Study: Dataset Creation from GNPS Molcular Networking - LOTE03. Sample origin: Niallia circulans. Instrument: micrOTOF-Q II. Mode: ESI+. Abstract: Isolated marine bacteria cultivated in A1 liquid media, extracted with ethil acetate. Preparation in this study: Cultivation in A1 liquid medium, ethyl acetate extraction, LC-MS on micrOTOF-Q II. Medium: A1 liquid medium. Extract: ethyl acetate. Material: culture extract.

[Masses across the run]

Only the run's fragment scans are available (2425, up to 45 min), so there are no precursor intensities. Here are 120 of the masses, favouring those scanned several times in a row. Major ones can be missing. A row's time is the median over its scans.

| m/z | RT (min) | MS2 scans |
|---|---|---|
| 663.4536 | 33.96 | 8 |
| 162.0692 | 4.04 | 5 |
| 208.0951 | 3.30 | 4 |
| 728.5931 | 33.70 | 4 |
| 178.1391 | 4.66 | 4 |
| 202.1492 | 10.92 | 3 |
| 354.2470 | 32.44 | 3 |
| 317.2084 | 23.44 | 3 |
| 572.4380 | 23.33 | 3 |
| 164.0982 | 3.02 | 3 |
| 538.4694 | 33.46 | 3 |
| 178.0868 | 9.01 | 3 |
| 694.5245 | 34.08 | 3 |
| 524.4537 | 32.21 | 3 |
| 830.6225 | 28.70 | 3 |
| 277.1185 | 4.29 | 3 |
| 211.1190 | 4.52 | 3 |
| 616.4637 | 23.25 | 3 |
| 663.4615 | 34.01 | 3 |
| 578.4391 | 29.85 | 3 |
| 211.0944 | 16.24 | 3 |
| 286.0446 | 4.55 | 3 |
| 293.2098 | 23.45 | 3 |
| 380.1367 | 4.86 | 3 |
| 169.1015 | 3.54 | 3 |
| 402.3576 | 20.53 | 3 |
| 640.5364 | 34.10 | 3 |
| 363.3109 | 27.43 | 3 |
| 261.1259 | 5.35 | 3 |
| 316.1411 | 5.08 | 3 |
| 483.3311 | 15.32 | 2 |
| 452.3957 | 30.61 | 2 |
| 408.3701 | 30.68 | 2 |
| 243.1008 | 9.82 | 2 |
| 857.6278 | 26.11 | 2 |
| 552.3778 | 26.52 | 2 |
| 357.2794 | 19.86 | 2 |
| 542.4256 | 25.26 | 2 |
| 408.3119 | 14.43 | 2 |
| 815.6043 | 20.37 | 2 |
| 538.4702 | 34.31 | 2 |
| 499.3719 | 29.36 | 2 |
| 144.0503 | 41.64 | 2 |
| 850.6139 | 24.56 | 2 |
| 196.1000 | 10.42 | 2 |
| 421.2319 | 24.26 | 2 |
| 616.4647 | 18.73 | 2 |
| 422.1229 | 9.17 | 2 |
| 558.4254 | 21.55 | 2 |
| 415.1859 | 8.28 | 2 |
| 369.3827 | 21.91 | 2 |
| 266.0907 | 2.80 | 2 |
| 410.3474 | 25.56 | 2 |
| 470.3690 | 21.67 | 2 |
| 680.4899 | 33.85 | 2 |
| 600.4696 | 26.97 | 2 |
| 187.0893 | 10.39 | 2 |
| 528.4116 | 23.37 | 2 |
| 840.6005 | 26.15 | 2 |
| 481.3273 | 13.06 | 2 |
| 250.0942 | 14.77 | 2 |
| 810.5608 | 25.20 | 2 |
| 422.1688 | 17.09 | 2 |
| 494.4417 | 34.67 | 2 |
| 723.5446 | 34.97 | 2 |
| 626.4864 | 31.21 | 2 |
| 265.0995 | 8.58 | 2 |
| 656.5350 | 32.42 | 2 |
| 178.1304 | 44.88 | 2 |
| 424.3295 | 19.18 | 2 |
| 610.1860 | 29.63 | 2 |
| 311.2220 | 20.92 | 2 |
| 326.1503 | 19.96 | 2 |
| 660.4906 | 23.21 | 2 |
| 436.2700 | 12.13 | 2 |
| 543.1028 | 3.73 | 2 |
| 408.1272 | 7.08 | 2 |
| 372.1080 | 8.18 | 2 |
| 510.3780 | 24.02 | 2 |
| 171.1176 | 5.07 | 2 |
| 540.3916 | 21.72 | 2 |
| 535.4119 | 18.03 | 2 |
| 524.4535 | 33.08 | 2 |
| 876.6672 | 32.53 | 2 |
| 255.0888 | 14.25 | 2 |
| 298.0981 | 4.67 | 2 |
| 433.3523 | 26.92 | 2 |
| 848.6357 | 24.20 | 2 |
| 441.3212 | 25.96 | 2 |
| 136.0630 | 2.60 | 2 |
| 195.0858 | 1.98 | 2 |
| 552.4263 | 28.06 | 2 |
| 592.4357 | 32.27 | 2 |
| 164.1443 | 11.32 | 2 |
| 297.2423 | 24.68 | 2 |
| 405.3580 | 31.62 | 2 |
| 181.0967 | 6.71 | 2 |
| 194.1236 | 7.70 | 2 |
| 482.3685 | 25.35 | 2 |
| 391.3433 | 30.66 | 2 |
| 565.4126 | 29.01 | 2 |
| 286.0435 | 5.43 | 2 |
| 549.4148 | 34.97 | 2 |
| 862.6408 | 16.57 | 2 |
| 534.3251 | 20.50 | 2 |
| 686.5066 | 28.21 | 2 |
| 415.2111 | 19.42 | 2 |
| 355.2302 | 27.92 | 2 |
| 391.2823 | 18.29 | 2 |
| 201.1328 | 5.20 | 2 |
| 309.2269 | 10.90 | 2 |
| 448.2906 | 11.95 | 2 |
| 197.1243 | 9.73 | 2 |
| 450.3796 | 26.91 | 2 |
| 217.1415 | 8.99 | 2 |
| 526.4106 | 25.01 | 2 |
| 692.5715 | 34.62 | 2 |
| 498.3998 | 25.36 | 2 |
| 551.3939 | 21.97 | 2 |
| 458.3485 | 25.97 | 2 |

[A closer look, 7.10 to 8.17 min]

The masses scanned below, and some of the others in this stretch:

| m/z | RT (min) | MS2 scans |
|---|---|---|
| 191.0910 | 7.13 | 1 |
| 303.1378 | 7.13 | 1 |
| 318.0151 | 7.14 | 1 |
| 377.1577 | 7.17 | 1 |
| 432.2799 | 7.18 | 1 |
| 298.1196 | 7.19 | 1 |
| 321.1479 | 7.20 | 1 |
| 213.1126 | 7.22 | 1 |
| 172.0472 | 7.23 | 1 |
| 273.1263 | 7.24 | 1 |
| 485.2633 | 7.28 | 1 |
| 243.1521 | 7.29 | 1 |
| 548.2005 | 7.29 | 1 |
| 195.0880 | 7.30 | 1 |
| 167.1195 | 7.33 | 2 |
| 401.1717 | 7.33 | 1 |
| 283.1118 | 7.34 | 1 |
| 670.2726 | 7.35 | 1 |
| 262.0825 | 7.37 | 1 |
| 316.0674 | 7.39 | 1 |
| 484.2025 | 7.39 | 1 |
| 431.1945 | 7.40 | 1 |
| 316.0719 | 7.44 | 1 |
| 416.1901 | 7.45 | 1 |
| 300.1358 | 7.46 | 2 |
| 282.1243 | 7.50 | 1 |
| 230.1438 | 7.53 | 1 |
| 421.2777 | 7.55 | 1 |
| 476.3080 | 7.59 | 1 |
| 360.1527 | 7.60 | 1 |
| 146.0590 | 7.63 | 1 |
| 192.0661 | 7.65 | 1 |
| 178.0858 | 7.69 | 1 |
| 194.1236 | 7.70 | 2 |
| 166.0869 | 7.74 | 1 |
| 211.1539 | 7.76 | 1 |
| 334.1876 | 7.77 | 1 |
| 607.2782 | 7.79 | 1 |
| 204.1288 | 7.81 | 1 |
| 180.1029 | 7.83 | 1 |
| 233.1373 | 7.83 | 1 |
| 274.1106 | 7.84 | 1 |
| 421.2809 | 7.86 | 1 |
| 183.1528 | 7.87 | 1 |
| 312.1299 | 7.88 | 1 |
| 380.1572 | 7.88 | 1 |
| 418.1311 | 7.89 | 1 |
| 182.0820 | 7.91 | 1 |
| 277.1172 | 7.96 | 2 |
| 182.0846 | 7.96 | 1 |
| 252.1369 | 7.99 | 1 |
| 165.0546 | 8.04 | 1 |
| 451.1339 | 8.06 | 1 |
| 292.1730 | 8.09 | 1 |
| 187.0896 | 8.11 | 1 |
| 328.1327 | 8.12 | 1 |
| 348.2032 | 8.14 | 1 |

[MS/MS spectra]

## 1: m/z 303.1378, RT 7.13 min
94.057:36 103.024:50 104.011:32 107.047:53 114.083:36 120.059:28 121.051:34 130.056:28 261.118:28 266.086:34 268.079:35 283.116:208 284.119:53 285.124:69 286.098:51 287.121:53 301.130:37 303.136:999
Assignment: No confident match or formula.

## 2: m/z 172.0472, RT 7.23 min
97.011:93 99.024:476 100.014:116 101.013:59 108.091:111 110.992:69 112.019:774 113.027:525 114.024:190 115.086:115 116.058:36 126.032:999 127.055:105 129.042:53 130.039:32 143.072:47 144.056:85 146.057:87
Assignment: Unassigned.

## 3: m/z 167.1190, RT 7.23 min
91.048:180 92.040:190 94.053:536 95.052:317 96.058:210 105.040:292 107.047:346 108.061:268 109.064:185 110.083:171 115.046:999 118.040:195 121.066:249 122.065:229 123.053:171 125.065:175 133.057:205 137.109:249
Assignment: Best ion formula, uncertain: C9H15N2O+. This scan alone may not settle the call. Some main peaks are unassigned, so the spectrum may be mixed.

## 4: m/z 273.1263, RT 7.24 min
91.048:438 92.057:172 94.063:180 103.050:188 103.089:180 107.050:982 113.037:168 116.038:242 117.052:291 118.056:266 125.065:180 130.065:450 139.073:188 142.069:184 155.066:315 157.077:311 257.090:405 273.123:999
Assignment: Fragments with one fitting formula: 107.050 C7H7O+.

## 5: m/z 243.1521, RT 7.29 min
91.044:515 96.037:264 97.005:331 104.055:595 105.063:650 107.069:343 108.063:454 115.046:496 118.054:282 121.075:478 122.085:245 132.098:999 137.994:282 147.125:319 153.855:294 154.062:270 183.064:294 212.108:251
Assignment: Unassigned.

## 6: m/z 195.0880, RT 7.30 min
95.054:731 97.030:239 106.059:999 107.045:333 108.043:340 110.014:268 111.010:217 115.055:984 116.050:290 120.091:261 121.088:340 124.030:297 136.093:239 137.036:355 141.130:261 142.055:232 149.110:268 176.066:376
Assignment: Losses from the precursor: C2H2O3 to 121.088.

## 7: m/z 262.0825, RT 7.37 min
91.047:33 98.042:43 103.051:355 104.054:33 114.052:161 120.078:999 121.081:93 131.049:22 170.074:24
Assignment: Formula candidates: C12H12N3O4+, score 0.32.

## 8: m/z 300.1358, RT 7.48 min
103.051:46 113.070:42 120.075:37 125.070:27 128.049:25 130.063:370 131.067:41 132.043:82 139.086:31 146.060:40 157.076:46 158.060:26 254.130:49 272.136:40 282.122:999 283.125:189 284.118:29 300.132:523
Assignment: Likely formula C16H17N3O3 ([M+H]+, ion C16H18N3O3+). Estimated probability 0.86.
Peaks: 300.132 precursor; 282.122 C16H16N3O2+ loss of H2O; 254.130 C15H16N3O+ loss of CH2O2; 157.076 C10H9N2+ loss of C6H9NO3; 113.070 C5H9N2O+ loss of C11H9NO2; 103.051 C3H7N2O2+ loss of C13H11NO
Ranked candidates for C16H17N3O3 [M+H]+: O=C1C2CC3(O)c4ccccc4NC3N2C(=O)C2CCCN12, p=0.22; O=C1NC(CC23OC2Nc2ccccc23)C(=O)N2CCCC12 (in silico), p=0.06; CC12CCC(=O)N1C(Cc1c[nH]c3ccccc13)C(=O)N2O, p=0.04; none of these, p=0.68

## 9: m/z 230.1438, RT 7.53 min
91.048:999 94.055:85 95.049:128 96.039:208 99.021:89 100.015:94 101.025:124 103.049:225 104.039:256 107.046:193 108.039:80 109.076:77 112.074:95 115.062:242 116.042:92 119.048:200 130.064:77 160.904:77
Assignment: Fragments with one fitting formula: 109.076 C6H9N2+.

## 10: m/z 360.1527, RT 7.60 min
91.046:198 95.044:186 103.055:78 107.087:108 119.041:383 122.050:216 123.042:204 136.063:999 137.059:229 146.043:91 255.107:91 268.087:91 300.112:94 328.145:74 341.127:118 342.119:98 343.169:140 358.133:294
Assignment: Fragments with one fitting formula: 107.087 C8H11+, 103.055 C8H7+.

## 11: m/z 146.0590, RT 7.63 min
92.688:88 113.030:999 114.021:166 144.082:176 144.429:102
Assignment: Best ion formula, uncertain: C9H8NO+. Possibly formed in the source. Some main peaks are unassigned, so the spectrum may be mixed.

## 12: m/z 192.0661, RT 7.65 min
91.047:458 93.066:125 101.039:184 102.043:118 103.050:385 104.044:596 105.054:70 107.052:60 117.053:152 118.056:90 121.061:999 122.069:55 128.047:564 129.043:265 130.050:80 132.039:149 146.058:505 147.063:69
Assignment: Likely formula C10H9NO3 ([M+H]+, ion C10H10NO3+). Some main peaks are unassigned, so the spectrum may be mixed.

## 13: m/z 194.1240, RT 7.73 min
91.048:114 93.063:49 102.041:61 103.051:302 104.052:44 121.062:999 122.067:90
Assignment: Unassigned.

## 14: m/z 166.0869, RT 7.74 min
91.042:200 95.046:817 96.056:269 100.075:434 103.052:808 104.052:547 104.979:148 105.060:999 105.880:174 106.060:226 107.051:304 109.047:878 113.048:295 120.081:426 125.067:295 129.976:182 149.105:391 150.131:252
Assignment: Likely formula C9H11NO2 ([M+H]+, ion C9H12NO2+). Some main peaks are unassigned, so the spectrum may be mixed.

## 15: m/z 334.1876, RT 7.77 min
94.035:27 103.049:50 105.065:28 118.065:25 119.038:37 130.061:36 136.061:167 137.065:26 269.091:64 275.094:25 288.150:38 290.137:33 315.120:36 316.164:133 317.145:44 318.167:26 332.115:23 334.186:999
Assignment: Fragments with one fitting formula: 118.065 C8H8N+, 105.065 C3H9N2O2+, 103.049 C3H7N2O2+.

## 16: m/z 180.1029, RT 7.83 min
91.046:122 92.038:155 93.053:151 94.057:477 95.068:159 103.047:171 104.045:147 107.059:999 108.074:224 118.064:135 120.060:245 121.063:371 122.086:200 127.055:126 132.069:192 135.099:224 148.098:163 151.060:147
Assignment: No annotation.

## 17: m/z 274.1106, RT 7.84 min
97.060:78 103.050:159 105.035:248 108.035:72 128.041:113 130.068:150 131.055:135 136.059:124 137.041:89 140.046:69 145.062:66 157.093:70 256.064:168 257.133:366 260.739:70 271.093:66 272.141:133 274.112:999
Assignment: No annotation.

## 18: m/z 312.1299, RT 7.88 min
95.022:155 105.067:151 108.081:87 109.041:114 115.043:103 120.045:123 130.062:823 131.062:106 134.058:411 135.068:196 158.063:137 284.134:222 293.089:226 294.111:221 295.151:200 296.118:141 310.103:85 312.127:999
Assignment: Losses from the precursor: CO to 284.134. Fragments with one fitting formula: 108.081 C7H10N+.

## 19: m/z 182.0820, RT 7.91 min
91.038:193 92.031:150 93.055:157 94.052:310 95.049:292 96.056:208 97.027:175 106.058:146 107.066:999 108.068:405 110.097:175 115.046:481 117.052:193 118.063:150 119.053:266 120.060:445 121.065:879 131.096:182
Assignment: Likely formula C9H11NO3 ([M+H]+, ion C9H12NO3+). Some main peaks are unassigned, so the spectrum may be mixed.

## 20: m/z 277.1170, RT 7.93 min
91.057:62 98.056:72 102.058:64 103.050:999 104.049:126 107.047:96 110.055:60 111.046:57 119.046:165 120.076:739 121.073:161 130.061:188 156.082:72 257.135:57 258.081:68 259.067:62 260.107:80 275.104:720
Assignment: Fragments with one fitting formula: 103.050 C3H7N2O2+.

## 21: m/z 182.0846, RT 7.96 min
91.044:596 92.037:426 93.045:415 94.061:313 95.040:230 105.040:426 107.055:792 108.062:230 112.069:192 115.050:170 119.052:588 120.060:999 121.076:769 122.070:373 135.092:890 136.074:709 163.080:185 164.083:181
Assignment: Unassigned.

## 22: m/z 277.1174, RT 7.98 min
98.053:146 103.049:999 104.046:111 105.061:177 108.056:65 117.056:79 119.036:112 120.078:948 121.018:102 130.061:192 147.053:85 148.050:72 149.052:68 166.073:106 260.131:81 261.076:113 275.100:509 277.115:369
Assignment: Best ion formula, uncertain: C14H17N2O4+. The call may need more than this one scan.

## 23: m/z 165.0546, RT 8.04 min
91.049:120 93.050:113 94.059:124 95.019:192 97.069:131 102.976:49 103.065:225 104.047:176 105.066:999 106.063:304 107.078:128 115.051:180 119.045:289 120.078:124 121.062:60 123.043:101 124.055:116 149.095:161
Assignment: Best ion formula, uncertain: C9H9O3+. The call may need more than this one scan. Some main peaks are unassigned, so the spectrum may be mixed.

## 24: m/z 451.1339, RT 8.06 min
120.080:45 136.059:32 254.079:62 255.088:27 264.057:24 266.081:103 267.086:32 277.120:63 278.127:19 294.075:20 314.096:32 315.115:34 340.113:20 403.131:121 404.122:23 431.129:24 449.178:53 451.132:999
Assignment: Losses from the precursor: HF to 431.129, CH4S to 403.131.

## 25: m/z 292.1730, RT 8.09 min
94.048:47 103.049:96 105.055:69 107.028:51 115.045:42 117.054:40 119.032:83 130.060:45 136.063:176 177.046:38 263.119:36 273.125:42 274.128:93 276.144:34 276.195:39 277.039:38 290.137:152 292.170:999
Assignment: Fragments with one fitting formula: 117.054 C5H9O3+.

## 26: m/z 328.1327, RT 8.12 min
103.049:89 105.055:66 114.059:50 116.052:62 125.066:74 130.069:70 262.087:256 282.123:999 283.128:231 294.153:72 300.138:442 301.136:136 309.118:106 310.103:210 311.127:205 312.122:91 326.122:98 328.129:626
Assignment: Losses from the precursor: CO to 300.138. Fragments with one fitting formula: 105.055 C4H9O3+.

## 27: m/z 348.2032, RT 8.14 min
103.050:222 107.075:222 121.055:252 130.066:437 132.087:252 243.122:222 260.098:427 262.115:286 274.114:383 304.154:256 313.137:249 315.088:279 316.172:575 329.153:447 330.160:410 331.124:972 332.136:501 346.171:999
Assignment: Fragments with one fitting formula: 130.066 C9H8N+.

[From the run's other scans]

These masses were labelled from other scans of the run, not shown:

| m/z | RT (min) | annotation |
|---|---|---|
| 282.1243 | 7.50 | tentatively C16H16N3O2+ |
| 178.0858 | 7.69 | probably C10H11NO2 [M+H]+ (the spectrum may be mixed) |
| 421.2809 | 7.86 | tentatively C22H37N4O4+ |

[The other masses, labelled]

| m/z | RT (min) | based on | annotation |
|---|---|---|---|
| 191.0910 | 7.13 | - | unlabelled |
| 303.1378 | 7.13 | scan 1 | unlabelled |
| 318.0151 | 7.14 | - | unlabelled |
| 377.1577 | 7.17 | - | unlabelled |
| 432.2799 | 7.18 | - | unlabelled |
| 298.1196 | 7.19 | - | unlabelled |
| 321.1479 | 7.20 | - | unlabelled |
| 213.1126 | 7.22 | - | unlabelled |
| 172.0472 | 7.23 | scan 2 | unlabelled |
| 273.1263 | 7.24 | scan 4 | unlabelled |
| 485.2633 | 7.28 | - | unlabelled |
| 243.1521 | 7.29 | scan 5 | unlabelled |
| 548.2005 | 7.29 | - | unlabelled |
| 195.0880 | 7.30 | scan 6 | unlabelled |
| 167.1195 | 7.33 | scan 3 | tentatively C9H15N2O+ (the spectrum may be mixed) |
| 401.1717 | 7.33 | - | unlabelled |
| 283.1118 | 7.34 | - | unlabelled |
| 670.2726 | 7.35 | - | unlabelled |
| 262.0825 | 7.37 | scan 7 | unlabelled |
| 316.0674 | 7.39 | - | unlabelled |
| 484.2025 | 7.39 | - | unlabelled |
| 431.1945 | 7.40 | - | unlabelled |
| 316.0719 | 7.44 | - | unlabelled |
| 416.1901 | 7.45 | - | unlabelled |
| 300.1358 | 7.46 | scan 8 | probably C16H17N3O3 [M+H]+ |
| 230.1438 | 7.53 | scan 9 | unlabelled |
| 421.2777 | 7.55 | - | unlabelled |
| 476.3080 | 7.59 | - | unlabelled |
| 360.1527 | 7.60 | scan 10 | unlabelled |
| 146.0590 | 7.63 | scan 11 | tentatively C9H8NO+ (the spectrum may be mixed) |
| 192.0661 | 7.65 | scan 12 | probably C10H9NO3 [M+H]+ (the spectrum may be mixed) |
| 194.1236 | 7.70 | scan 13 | unlabelled |
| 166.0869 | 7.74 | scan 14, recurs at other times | probably C9H11NO2 [M+H]+ (the spectrum may be mixed) (perhaps background, or a peak's tail) |
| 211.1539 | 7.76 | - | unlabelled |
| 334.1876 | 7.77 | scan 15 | unlabelled |
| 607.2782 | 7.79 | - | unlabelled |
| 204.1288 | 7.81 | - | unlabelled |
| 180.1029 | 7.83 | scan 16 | unlabelled |
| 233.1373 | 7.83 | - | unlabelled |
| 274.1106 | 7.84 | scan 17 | unlabelled |
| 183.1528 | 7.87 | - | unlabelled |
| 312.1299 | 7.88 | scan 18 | unlabelled |
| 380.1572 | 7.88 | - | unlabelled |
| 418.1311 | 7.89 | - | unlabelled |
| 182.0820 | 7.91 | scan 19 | probably C9H11NO3 [M+H]+ (the spectrum may be mixed) |
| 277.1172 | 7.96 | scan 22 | tentatively C14H17N2O4+ |
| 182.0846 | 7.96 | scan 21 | unlabelled |
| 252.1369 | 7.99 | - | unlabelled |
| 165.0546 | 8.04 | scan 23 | tentatively C9H9O3+ (the spectrum may be mixed) |
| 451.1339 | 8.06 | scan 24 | unlabelled |
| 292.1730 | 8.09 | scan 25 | unlabelled |
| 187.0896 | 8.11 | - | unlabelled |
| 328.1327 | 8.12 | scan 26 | unlabelled |
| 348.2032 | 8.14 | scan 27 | unlabelled |